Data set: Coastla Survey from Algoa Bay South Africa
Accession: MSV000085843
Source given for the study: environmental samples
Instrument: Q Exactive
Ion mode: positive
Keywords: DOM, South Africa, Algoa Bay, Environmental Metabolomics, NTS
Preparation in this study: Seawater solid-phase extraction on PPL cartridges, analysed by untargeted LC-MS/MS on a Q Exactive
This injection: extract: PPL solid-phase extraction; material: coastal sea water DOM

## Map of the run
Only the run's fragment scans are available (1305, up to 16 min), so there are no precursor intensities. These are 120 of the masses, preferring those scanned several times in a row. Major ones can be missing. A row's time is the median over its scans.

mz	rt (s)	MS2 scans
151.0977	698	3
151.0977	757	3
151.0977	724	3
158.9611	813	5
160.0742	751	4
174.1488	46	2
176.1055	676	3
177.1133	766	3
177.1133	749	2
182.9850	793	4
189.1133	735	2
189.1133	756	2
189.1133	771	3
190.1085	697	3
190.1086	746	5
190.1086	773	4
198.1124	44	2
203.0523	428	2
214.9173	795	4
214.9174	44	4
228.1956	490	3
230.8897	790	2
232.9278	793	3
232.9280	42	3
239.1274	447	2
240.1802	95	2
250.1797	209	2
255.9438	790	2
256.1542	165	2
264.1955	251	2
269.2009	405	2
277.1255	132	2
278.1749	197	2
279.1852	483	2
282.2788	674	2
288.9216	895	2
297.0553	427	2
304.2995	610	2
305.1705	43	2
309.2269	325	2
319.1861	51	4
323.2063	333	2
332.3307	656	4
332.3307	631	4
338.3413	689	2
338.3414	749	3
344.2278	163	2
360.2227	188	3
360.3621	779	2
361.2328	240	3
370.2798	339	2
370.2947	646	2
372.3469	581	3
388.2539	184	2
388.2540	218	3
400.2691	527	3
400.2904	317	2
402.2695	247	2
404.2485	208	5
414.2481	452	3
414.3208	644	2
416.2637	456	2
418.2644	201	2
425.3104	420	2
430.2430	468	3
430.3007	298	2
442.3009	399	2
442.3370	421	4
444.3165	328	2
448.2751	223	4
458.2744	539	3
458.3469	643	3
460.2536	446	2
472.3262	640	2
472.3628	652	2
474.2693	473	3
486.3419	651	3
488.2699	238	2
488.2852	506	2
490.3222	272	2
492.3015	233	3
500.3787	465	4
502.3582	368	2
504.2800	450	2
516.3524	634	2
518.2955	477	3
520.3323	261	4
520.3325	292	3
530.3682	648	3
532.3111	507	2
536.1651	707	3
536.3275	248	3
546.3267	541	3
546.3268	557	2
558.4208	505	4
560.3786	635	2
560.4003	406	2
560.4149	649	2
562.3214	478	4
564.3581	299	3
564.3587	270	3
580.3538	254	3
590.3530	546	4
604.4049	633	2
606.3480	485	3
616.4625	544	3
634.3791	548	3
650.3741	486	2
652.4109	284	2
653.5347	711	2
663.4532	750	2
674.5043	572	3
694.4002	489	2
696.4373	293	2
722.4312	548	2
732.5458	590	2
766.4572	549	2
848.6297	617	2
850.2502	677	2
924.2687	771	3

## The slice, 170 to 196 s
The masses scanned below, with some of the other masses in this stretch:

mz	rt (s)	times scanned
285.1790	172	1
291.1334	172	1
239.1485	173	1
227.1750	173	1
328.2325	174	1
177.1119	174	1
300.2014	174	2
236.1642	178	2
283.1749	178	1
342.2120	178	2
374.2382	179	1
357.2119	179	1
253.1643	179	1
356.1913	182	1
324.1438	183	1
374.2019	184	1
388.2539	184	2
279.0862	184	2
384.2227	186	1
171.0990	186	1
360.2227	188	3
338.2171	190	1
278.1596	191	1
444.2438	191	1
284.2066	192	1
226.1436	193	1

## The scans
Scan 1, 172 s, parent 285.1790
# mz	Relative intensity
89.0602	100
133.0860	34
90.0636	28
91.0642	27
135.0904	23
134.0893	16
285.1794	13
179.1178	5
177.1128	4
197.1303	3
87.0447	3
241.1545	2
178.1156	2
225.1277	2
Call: By mass alone: 89.0602 C4H9O2+. Often a marker: 89.0602 (polyethylene glycol unit); isomers are possible.

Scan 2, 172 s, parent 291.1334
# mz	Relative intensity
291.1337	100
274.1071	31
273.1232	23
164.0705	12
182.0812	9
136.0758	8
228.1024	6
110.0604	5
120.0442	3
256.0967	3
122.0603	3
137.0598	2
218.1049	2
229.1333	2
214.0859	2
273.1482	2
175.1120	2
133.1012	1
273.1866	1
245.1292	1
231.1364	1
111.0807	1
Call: The ion is C15H19N2O4+.
Fragment ions: 110.0604 C6H8NO+ loss of C9H11NO3 | 111.0807 C7H11O+ loss of C8H8N2O3 | 120.0442 C7H6NO+ loss of C8H13NO3 | 122.0603 C7H8NO+ loss of C8H11NO3 | 136.0758 C8H10NO+ loss of C7H9NO3 | 137.0598 C8H9O2+ loss of C7H10N2O2 | 164.0705 C9H10NO2+ loss of C6H9NO2 | 175.1120 C12H15O+ loss of C3H4N2O3 | 182.0812 C9H12NO3+ loss of C6H7NO | 214.0859 C13H12NO2+ loss of C2H7NO2 | 228.1024 C14H14NO2+ loss of CH5NO2 | 229.1333 C14H17N2O+ loss of CH2O3 | 245.1292 C14H17N2O2+ loss of CH2O2 | 256.0967 C15H14NO3+ loss of H2O + NH3 | 273.1232 C15H17N2O3+ loss of H2O | 274.1071 C15H16NO4+ loss of NH3 | 291.1337 precursor

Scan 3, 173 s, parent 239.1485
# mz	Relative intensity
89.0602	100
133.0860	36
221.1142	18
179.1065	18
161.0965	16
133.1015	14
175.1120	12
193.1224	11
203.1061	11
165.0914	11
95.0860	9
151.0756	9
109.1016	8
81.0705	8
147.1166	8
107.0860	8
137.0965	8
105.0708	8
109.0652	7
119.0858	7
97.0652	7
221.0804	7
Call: Tentatively pentaethylene glycol, OCCOCCOCCOCCOCCO or a related isomer (C10H22O6, [M+H]+).
Fragment ions: 81.0705 C6H9+ | 89.0602 C4H9O2+ loss of C6H14O4 | 95.0860 C7H11+ | 97.0652 C6H9O+ | 105.0708 C8H9+ | 107.0860 C8H11+ | 109.0652 C7H9O+ | 109.1016 C8H13+ | 119.0858 C9H11+ | 137.0965 C9H13O+ | 151.0756 C9H11O2+
Chance of each structure for C10H22O6 [M+H]+: pentaethylene glycol, OCCOCCOCCOCCOCCO (43%) | none of these (57%)

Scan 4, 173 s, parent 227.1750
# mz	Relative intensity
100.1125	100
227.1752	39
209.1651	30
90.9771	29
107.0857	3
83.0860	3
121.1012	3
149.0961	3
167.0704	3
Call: The ion is C12H23N2O2+.
Fragment ions: 100.1125 C6H14N+ loss of C6H9NO2 | 209.1651 C12H21N2O+ loss of H2O | 227.1752 precursor

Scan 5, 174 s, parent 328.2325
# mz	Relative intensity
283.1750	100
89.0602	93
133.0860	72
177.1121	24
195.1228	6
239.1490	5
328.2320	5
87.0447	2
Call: [M+NH4]+ of C14H30O7; best candidate, uncertain: CCOCCOCCOCCOCCOCCOCCO.
Fragment ions: 89.0602 C4H9O2+ | 177.1121 C8H17O4+ | 195.1228 C8H19O5+ loss of C6H15NO2 | 239.1490 C10H23O6+ loss of C4H11NO | 283.1750 C12H27O7+ loss of C2H7N | 328.2320 precursor
Chance of each structure for C14H30O7 [M+NH4]+: CCOCCOCCOCCOCCOCCOCCO (63%) | none of these (37%)

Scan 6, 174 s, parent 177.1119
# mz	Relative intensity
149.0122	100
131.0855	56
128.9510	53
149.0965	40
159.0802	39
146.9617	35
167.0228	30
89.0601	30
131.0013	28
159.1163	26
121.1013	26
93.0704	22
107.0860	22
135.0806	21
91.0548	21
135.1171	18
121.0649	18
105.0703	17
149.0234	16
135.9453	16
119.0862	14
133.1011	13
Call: Likely formula C8H16O4 ([M+H]+, ion C8H17O4+). Much of the strong signal is not assigned to this ion.

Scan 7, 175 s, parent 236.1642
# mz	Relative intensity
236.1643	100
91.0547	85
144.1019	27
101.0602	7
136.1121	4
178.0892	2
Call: Likely formula C14H22NO2 ([M]+, ion C14H22NO2+).
Fragment ions: 91.0547 C7H7+ loss of C7H15NO2 | 101.0602 C5H9O2+ loss of C9H13N | 136.1121 C9H14N+ loss of C5H8O2 | 144.1019 C7H14NO2+ loss of C7H8 | 236.1643 precursor
Chance of each structure for C14H22NO2 [M]+: C[N+](C)(CCCCC(=O)O)Cc1ccccc1 (in silico) (17%) | none of these (83%)

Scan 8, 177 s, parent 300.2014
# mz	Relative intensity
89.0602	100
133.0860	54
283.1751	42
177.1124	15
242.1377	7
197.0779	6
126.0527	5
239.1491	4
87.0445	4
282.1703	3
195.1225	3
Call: Hexaethylene glycol, OCCOCCOCCOCCOCCOCCO; C12H26O7, [M+NH4]+. No standard was run. Likely class: Organooxygen compounds.
Fragment ions: 89.0602 C4H9O2+ from *CCOCCO | 239.1491 C10H23O6+ from *OCCOCCOCCOCCOCCO | 283.1751 C12H27O7+ loss of NH3
Chance of each structure for C12H26O7 [M+NH4]+: Hexaethylene glycol, OCCOCCOCCOCCOCCOCCO (93%) | none of these (7%)

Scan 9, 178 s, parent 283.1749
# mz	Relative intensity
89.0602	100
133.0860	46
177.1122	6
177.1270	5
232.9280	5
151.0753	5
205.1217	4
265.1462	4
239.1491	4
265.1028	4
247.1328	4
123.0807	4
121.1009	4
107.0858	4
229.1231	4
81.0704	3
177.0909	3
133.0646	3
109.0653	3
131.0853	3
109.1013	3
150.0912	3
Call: Comes out with scan 8, and the two masses fit one molecule, C12H26O7, as [M+NH4]+ there and [M+H]+ here. [M+H]+ of C12H26O7, probably Hexaethylene glycol, OCCOCCOCCOCCOCCOCCO. Likely class: Organooxygen compounds.
Fragment ions: 89.0602 C4H9O2+ from *CCOCCO | 151.0753 C9H11O2+ | 177.1122 C8H17O4+ from *CCOCCOCCOCCO | 239.1491 C10H23O6+ loss of C2H4O
Chance of each structure for C12H26O7 [M+H]+: Hexaethylene glycol, OCCOCCOCCOCCOCCOCCO (79%) | none of these (21%)

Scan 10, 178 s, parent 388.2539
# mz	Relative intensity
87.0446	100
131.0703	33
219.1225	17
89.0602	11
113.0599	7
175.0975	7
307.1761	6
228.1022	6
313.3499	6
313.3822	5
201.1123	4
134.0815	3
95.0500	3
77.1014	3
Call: [M+NH4]+ of C16H34O9; best candidate, uncertain: Octaethylene glycol, OCCOCCOCCOCCOCCOCCOCCOCCO.
Fragment ions: 87.0446 C4H7O2+ | 89.0602 C4H9O2+ | 113.0599 C6H9O2+ | 131.0703 C6H11O3+ | 175.0975 C8H15O4+ | 201.1123 C10H17O4+ | 307.1761 C14H27O7+
Chance of each structure for C16H34O9 [M+NH4]+: Octaethylene glycol, OCCOCCOCCOCCOCCOCCOCCOCCO (65%) | none of these (35%)

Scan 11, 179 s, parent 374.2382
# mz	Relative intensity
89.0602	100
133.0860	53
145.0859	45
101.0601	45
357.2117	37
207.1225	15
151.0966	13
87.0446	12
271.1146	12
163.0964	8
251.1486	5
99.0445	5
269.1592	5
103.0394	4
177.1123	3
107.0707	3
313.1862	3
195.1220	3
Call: Tentatively 1,3-bis[2-[2-(2-hydroxyethoxy)ethoxy]ethoxy]propan-2-ol, OCCOCCOCCOCC(O)COCCOCCOCCO or a related isomer (C15H32O9, [M+NH4]+).
Fragment ions: 87.0446 C4H7O2+ | 89.0602 C4H9O2+ | 99.0445 C5H7O2+ | 101.0601 C5H9O2+ | 103.0394 C4H7O3+ | 145.0859 C7H13O3+ | 151.0966 C6H15O4+ | 163.0964 C7H15O4+ | 269.1592 C11H25O7+ loss of C4H11NO2 | 357.2117 C15H33O9+ loss of NH3
Chance of each structure for C15H32O9 [M+NH4]+: 1,3-bis[2-[2-(2-hydroxyethoxy)ethoxy]ethoxy]propan-2-ol, OCCOCCOCCOCC(O)COCCOCCOCCO (32%) | OCCOCCOCC(COCCOCCO)OCCOCCO (7%) | OCCOCCOCCOCCOCCOCCOCC(O)CO (4%) | none of these (57%)

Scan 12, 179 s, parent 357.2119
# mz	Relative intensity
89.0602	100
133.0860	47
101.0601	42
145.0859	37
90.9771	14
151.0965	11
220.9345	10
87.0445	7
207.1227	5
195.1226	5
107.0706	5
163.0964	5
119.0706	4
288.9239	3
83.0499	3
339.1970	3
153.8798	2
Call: Comes out with scan 11, and the two masses fit one molecule, C15H32O9, as [M+NH4]+ there and [M+H]+ here. The ion is then C15H33O9+.
Fragment ions: 87.0445 C4H7O2+ | 89.0602 C4H9O2+ | 101.0601 C5H9O2+ | 107.0706 C4H11O3+ | 145.0859 C7H13O3+ | 151.0965 C6H15O4+ | 163.0964 C7H15O4+ loss of C8H18O5 | 195.1226 C8H19O5+ loss of C7H14O4 | 207.1227 C9H19O5+ loss of C6H14O4
Chance of each structure for C15H32O9 [M+H]+: 1,3-bis[2-[2-(2-hydroxyethoxy)ethoxy]ethoxy]propan-2-ol, OCCOCCOCCOCC(O)COCCOCCOCCO (10%) | OCCOCCOCCOCCOCC(O)COCCOCCO (in silico) (7%) | none of these (83%)

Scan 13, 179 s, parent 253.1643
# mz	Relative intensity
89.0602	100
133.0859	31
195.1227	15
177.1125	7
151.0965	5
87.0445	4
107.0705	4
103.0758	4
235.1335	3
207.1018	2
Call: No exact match. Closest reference: Tetraethyleneglycol monobutyl ether, CCCCOCCOCCOCCOCCO ([M+H]+ 251.1853), shifted by +1.9793 (+O -CH2). (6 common, 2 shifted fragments) Likely C11H24O6, observed as [M+H]+. The scaffold is a hypothesis.
Fragment ions: 87.0445 C4H7O2+ | 89.0602 C4H9O2+ loss of C7H16O4 | 103.0758 C5H11O2+ loss of C6H14O4 | 107.0705 C4H11O3+ loss of C7H14O3 | 151.0965 C6H15O4+ loss of C5H10O2 | 177.1125 C8H17O4+ loss of C3H8O2 | 195.1227 C8H19O5+ loss of C3H6O

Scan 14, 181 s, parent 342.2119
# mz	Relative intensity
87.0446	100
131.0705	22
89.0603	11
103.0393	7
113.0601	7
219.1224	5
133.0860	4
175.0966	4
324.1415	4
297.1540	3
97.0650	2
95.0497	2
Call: Likely formula C14H28O8 ([M+NH4]+, ion C14H32NO8+).
Fragment ions: 87.0446 C4H7O2+ | 89.0603 C4H9O2+ | 103.0393 C4H7O3+ | 113.0601 C6H9O2+ | 131.0705 C6H11O3+ | 175.0966 C8H15O4+
Chance of each structure for C14H28O8 [M+NH4]+: CCOC(=O)COCCOCCOCCOCCOCCO (13%) | formylmethyl hexaethylene glycol, O=CCOCCOCCOCCOCCOCCOCCO (9%) | none of these (78%)

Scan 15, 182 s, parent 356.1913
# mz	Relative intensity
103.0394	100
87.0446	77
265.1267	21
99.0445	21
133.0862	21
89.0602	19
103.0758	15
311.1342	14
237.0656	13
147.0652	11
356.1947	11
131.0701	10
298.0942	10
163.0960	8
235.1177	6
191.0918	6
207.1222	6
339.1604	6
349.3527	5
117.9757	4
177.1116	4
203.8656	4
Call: Likely formula C14H26O9 ([M+NH4]+, ion C14H30NO9+).
Fragment ions: 87.0446 C4H7O2+ | 89.0602 C4H9O2+ | 99.0445 C5H7O2+ | 103.0394 C4H7O3+ | 103.0758 C5H11O2+ | 131.0701 C6H11O3+ | 147.0652 C6H11O4+ | 163.0960 C7H15O4+ loss of C7H15NO5 | 191.0918 C8H15O5+ loss of C6H15NO4 | 235.1177 C10H19O6+ loss of C4H11NO3 | 311.1342 C12H23O9+ loss of C2H7N | 356.1947 precursor
Chance of each structure for C14H26O9 [M+NH4]+: CCOC(=O)COCCOCCOCCOCCOCC(=O)O (12%) | COC(=O)CCOCCOCCOCCOCCOCC(=O)O (6%) | none of these (82%)

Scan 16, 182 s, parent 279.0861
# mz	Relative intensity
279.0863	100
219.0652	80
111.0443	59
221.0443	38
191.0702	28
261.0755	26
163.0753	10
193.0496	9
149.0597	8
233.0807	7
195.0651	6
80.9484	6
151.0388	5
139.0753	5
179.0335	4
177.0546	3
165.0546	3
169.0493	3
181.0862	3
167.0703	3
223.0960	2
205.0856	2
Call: The ion is C14H15O6+.
Fragment ions: 111.0443 C6H7O2+ loss of C8H8O4 | 139.0753 C8H11O2+ loss of C6H4O4 | 149.0597 C9H9O2+ loss of C5H6O4 | 151.0388 C8H7O3+ loss of C6H8O3 | 163.0753 C10H11O2+ loss of C4H4O4 | 177.0546 C10H9O3+ loss of C4H6O3 | 179.0335 C9H7O4+ loss of C5H8O2 | 191.0702 C11H11O3+ loss of C3H4O3 | 193.0496 C10H9O4+ loss of C4H6O2 | 195.0651 C10H11O4+ loss of C4H4O2 | 219.0652 C12H11O4+ loss of C2H4O2 | 221.0443 C11H9O5+ loss of C3H6O | 233.0807 C13H13O4+ loss of CH2O2 | 261.0755 C14H13O5+ loss of H2O | 279.0863 precursor

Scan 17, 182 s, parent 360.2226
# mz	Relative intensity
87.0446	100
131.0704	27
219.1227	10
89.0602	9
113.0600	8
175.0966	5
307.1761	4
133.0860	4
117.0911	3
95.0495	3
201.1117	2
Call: The ion is C14H34NO9+. This ion alone may not settle the call.
Fragment ions: 87.0446 C4H7O2+ | 89.0602 C4H9O2+ | 113.0600 C6H9O2+ | 131.0704 C6H11O3+ | 175.0966 C8H15O4+

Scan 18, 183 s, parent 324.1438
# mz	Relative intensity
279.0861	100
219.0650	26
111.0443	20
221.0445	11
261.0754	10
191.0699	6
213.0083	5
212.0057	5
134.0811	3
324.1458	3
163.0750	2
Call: Best ion formula, uncertain: C16H22NO6+.
Fragment ions: 111.0443 C6H7O2+ | 191.0699 C11H11O3+ loss of C5H11NO3 | 219.0650 C12H11O4+ loss of C4H11NO2 | 221.0445 C11H9O5+ loss of C5H13NO | 261.0754 C14H13O5+ | 279.0861 C14H15O6+ loss of C2H7N | 324.1458 precursor

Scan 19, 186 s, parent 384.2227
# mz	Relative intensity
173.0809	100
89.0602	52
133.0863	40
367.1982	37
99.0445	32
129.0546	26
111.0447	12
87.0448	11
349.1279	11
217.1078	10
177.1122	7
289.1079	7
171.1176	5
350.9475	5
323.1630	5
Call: Likely formula C16H30O9 ([M+NH4]+, ion C16H34NO9+).
Fragment ions: 87.0448 C4H7O2+ | 89.0602 C4H9O2+ | 99.0445 C5H7O2+ | 111.0447 C6H7O2+ | 129.0546 C6H9O3+ | 171.1176 C13H15+ | 173.0809 C8H13O4+ | 177.1122 C8H17O4+ | 367.1982 C16H31O9+ loss of NH3
Chance of each structure for C16H30O9 [M+NH4]+: OCCOCCOCCOCCOCCOC1COC2C(O)COC12 (in silico) (17%) | none of these (83%)

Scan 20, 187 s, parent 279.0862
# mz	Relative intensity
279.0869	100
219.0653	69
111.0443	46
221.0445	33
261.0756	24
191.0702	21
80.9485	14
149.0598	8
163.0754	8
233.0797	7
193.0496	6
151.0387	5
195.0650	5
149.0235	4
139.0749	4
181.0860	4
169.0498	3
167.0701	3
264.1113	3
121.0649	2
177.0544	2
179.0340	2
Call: Likely formula C14H14O6 ([M+H]+, ion C14H15O6+).
Fragment ions: 111.0443 C6H7O2+ loss of C8H8O4 | 139.0749 C8H11O2+ loss of C6H4O4 | 149.0235 C8H5O3+ loss of C6H10O3 | 149.0598 C9H9O2+ loss of C5H6O4 | 151.0387 C8H7O3+ loss of C6H8O3 | 163.0754 C10H11O2+ loss of C4H4O4 | 167.0701 C9H11O3+ loss of C5H4O3 | 169.0498 C8H9O4+ loss of C6H6O2 | 181.0860 C10H13O3+ loss of C4H2O3 | 191.0702 C11H11O3+ loss of C3H4O3 | 193.0496 C10H9O4+ loss of C4H6O2 | 195.0650 C10H11O4+ loss of C4H4O2 | 219.0653 C12H11O4+ loss of C2H4O2 | 221.0445 C11H9O5+ loss of C3H6O | 261.0756 C14H13O5+ loss of H2O | 279.0869 precursor

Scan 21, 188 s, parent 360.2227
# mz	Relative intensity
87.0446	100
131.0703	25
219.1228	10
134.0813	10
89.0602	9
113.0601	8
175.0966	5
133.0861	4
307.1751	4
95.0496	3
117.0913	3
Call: Best ion formula, uncertain: C14H34NO9+. This ion alone may not settle the call.
Fragment ions: 87.0446 C4H7O2+ | 89.0602 C4H9O2+ | 113.0601 C6H9O2+ | 131.0703 C6H11O3+ | 134.0813 C5H12NO3+ | 175.0966 C8H15O4+

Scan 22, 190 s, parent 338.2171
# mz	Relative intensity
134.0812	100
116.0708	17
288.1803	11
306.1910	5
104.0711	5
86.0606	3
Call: Best ion formula, uncertain: C15H32NO7+. This ion alone may not settle the call.
Fragment ions: 104.0711 C4H10NO2+ | 116.0708 C5H10NO2+ | 134.0812 C5H12NO3+ | 288.1803 C14H26NO5+ | 306.1910 C14H28NO6+ loss of CH4O

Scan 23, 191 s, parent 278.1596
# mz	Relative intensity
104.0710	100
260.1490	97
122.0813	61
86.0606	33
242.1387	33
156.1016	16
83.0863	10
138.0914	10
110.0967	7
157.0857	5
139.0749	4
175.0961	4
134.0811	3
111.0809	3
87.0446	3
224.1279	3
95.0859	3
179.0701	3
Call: Likely formula C12H23NO6 ([M+H]+, ion C12H24NO6+). Likely class: Fatty Acyls.
Fragment ions: 83.0863 C6H11+ loss of C6H13NO6 | 86.0606 C4H8NO+ loss of C8H16O5 | 104.0710 C4H10NO2+ loss of C8H14O4 | 110.0967 C7H12N+ loss of C5H12O6 | 122.0813 C4H12NO3+ loss of C8H12O3 | 138.0914 C8H12NO+ | 156.1016 C8H14NO2+ loss of C4H10O4 | 157.0857 C8H13O3+ loss of C4H11NO3 | 242.1387 C12H20NO4+ loss of 2 H2O | 260.1490 C12H22NO5+ loss of H2O
Chance of each structure for C12H23NO6 [M+H]+: O=C(O)CCCCCCC(=O)NC(CO)(CO)CO (in silico) (21%) | none of these (79%)

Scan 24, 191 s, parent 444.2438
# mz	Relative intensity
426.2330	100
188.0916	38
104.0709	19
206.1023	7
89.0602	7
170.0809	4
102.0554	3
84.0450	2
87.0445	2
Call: Ion C18H38NO11+; neutral C18H37NO11, RDBE 1; structure open.
Fragment ions: 89.0602 C4H9O2+ | 104.0709 C4H10NO2+ | 170.0809 C8H12NO3+ | 188.0916 C8H14NO4+ | 206.1023 C8H16NO5+ | 426.2330 C18H36NO10+ loss of H2O

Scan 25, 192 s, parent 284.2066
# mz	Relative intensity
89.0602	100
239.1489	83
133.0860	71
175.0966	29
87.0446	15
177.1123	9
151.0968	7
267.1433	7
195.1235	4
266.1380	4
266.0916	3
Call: [M+NH4]+ of C12H26O6; best candidate, uncertain: 3,6,9,12,15-Pentaoxaheptadecan-1-ol, CCOCCOCCOCCOCCOCCO.
Fragment ions: 87.0446 C4H7O2+ | 89.0602 C4H9O2+ | 151.0968 C6H15O4+ loss of C6H15NO2 | 195.1235 C8H19O5+ loss of C4H11NO | 239.1489 C10H23O6+ loss of C2H7N
Chance of each structure for C12H26O6 [M+NH4]+: 3,6,9,12,15-Pentaoxaheptadecan-1-ol, CCOCCOCCOCCOCCOCCO (53%) | none of these (47%)

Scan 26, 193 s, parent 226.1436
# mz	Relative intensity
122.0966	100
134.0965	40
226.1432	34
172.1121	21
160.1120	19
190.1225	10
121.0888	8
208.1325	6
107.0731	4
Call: Likely formula C12H19NO3 ([M+H]+, ion C12H20NO3+).
Fragment ions: 122.0966 C8H12N+ loss of C4H8O3 | 134.0965 C9H12N+ loss of C3H8O3 | 160.1120 C11H14N+ | 172.1121 C12H14N+ loss of 3 H2O | 190.1225 C12H16NO+ loss of 2 H2O | 226.1432 precursor
Chance of each structure for C12H19NO3 [M+H]+: Cc1cc(C)cc(NC(CO)(CO)CO)c1 (in silico) (7%) | Cc1ccc(NC(CO)(CO)CO)cc1C (in silico) (3%) | none of these (90%)

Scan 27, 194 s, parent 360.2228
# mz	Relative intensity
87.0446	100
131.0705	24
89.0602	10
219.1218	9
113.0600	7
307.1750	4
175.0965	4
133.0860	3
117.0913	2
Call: Best ion formula, uncertain: C14H34NO9+. This ion alone may not settle the call.
Fragment ions: 87.0446 C4H7O2+ | 89.0602 C4H9O2+ | 113.0600 C6H9O2+ | 131.0705 C6H11O3+ | 307.1750 C14H27O7+ loss of 2 H2O + NH3

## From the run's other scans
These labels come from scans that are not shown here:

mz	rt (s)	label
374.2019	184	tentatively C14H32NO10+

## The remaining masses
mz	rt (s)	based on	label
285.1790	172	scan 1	no label
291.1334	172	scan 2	C15H19N2O4+
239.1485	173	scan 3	tentatively pentaethylene glycol or an isomer, C10H22O6 [M+H]+, usually a lab contaminant
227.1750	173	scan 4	C12H23N2O2+
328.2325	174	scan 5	tentatively CCOCCOCCOCCOCCOCCOCCO, C14H30O7 [M+NH4]+, usually a lab contaminant
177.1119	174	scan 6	probably C8H16O4 [M+H]+ (the spectrum may be mixed)
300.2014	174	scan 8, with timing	probably [M+NH4]+ of the molecule that gives 283.1749 (likely Hexaethylene glycol), usually a lab contaminant
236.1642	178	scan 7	probably C14H22NO2 [M]+
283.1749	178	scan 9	likely Hexaethylene glycol, C12H26O7 [M+H]+, usually a lab contaminant
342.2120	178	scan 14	probably C14H28O8 [M+NH4]+, in a PEG-type series, so probably a contaminant
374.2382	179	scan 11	tentatively 1,3-bis[2-[2-(2-hydroxyethoxy)ethoxy]ethoxy]propan-2-ol or an isomer, C15H32O9 [M+NH4]+, usually a lab contaminant
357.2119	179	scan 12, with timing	probably [M+H]+ of the molecule that gives 374.2382 (C15H32O9), usually a lab contaminant
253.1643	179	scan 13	probably C11H24O6 [M+H]+
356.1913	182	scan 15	probably C14H26O9 [M+NH4]+, in a PEG-type series, so probably a contaminant
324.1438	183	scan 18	tentatively C16H22NO6+
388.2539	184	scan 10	tentatively Octaethylene glycol, C16H34O9 [M+NH4]+, usually a lab contaminant
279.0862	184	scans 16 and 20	probably C14H14O6 [M+H]+
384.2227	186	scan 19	probably C16H30O9 [M+NH4]+, in a PEG-type series, so probably a contaminant
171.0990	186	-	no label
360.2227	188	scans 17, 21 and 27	probably C14H34NO9+, in a PEG-type series, so probably a contaminant
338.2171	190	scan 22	tentatively C15H32NO7+
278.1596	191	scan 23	probably C12H23NO6 [M+H]+
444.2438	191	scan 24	C18H38NO11+, in a PEG-type series, so probably a contaminant
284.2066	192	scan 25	tentatively 3,6,9,12,15-Pentaoxaheptadecan-1-ol, C12H26O6 [M+NH4]+, usually a lab contaminant
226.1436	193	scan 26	probably C12H19NO3 [M+H]+

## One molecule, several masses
- At 178 s, 2 masses probably come from one molecule, likely Hexaethylene glycol (C12H26O7), usually a lab contaminant: 283.1749 [M+H]+ and 300.2014 [M+NH4]+.
- At 179 s, 2 masses probably come from one molecule, tentatively 1,3-bis[2-[2-(2-hydroxyethoxy)ethoxy]ethoxy]propan-2-ol or an isomer (C15H32O9), usually a lab contaminant: 374.2382 [M+NH4]+ and 357.2119 [M+H]+.